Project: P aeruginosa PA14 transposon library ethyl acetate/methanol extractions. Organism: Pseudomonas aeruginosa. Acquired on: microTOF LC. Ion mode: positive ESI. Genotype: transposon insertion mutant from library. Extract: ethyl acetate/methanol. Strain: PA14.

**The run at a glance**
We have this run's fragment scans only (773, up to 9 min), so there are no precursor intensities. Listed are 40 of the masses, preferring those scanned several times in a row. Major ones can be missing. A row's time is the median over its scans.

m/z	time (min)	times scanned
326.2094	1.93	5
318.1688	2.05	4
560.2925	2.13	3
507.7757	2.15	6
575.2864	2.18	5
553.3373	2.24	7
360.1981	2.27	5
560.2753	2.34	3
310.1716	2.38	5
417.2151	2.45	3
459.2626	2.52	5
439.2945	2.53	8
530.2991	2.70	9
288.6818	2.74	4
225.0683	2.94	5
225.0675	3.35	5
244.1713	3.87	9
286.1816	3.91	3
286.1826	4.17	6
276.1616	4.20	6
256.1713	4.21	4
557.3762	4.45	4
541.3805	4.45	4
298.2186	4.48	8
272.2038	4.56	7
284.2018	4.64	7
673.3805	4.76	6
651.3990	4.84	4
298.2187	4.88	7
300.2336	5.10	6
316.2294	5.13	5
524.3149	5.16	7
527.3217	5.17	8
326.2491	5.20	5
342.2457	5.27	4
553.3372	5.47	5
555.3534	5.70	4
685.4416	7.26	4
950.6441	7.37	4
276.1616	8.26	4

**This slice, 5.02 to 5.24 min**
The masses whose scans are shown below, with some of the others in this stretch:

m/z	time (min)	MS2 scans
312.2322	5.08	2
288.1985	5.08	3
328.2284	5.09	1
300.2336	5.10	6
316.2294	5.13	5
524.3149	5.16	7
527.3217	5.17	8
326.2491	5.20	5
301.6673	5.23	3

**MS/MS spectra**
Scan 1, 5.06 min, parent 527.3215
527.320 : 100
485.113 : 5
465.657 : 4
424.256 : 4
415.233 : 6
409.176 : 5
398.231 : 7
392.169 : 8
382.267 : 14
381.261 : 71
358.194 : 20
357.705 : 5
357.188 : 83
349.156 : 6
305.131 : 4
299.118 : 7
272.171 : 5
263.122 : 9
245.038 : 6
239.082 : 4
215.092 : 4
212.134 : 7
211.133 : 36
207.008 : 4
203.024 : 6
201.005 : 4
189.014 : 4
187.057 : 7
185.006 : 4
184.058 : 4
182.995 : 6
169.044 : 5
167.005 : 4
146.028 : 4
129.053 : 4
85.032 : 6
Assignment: [M+Na]+ of C26H48O9; probably Rha-C10-C10, CCCCCCCC(CC(=O)O)OC(=O)CC(CCCCCCC)OC1OC(C)C(O)C(O)C1O or a near isomer.
Fragment ions: 187.057 C6H12NaO5+; 201.005 C7H5O7+; 211.133 C12H19O3+; 215.092 C10H15O5+; 263.122 C13H20NaO4+; 381.261 C20H38NaO5+ (C6H10O4 lost); 527.320 precursor

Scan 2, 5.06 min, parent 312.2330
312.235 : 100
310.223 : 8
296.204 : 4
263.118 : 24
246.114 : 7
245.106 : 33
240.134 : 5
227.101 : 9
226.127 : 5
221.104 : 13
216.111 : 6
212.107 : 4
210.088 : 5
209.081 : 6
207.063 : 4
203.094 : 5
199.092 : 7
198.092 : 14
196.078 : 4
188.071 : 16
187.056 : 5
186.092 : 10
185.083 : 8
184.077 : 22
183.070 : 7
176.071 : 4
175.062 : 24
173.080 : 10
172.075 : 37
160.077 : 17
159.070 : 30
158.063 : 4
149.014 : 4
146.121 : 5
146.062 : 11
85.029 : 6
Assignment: The ion is C21H30NO+. This scan alone may not settle the call.

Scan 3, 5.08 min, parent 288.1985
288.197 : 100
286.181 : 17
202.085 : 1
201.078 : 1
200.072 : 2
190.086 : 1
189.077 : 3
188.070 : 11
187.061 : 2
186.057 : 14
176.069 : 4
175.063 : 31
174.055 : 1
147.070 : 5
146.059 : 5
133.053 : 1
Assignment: Reads as calcium adduct ion (CaC17H30N+).

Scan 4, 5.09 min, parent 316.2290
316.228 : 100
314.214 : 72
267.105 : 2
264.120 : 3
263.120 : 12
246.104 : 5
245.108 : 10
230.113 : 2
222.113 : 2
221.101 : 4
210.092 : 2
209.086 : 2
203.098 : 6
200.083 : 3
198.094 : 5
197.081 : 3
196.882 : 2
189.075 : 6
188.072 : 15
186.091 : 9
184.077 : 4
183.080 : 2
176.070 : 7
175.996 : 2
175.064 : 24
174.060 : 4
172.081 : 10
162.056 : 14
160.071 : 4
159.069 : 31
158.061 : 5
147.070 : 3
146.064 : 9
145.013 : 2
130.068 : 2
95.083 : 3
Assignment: Likely formula C20H29NO2 ([M+H]+, ion C20H30NO2+).

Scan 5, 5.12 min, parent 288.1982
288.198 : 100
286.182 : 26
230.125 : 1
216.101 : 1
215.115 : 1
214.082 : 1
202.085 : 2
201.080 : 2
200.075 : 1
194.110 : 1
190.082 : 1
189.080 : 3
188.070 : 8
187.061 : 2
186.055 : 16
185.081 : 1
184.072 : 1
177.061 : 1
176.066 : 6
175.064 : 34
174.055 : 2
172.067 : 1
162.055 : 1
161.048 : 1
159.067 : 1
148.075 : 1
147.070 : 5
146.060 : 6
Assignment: Reads as calcium adduct ion (CaC17H30N+).

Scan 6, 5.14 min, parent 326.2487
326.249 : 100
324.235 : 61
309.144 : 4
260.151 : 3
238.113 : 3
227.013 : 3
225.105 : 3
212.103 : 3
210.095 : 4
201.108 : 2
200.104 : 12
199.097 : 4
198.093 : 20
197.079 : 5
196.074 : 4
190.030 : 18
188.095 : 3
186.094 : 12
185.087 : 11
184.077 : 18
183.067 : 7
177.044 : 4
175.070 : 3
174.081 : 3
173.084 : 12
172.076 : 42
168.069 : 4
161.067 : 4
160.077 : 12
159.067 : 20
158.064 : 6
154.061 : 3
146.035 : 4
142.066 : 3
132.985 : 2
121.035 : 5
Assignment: Likely formula C22H31NO ([M+H]+, ion C22H32NO+).
Fragment ions: 142.066 C10H8N+ (C12H24O lost); 160.077 C10H10NO+ (C12H22 lost); 172.076 C11H10NO+ (C11H22 lost); 184.077 C12H10NO+ (C10H22 lost); 198.093 C13H12NO+ (C9H20 lost); 326.249 precursor

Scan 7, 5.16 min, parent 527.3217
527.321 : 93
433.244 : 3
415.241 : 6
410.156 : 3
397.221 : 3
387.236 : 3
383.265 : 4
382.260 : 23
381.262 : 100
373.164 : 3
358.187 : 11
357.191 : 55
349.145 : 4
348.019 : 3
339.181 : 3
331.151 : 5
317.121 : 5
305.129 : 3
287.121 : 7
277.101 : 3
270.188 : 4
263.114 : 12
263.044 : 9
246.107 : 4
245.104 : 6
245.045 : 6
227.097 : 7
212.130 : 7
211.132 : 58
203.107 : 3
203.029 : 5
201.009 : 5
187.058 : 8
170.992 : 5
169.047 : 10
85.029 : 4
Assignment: [M+Na]+ of C26H48O9; probably Rha-C10-C10, CCCCCCCC(CC(=O)O)OC(=O)CC(CCCCCCC)OC1OC(C)C(O)C(O)C1O or a near isomer. Class: Fatty Acyls.
Fragment ions: 85.029 C4H5O2+; 169.047 C6H10NaO4+; 245.104 C11H17O6+; 263.114 C11H19O7+; 381.262 C20H38NaO5+ (C6H10O4 lost); 527.321 precursor

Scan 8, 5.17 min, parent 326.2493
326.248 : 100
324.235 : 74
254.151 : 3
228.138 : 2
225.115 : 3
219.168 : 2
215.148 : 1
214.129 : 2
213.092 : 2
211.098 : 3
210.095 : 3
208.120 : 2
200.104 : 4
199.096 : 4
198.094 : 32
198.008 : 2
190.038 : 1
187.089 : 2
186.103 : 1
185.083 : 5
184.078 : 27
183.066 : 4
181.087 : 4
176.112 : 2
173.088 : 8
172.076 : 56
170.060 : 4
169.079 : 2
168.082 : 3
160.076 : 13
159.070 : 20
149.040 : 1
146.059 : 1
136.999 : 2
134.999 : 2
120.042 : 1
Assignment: Likely formula C22H31NO ([M+H]+, ion C22H32NO+).

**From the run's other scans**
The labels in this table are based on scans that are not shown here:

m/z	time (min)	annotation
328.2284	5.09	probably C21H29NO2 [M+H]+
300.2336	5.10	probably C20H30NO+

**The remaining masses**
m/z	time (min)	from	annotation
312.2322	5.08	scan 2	probably C21H30NO+
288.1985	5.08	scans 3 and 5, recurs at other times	probably a calcium adduct ion (perhaps background, or a peak's tail)
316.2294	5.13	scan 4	probably C20H29NO2 [M+H]+
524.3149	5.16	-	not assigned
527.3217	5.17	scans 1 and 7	likely Rha-C10-C10 or an isomer, C26H48O9 [M+Na]+
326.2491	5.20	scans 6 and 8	probably C22H31NO [M+H]+
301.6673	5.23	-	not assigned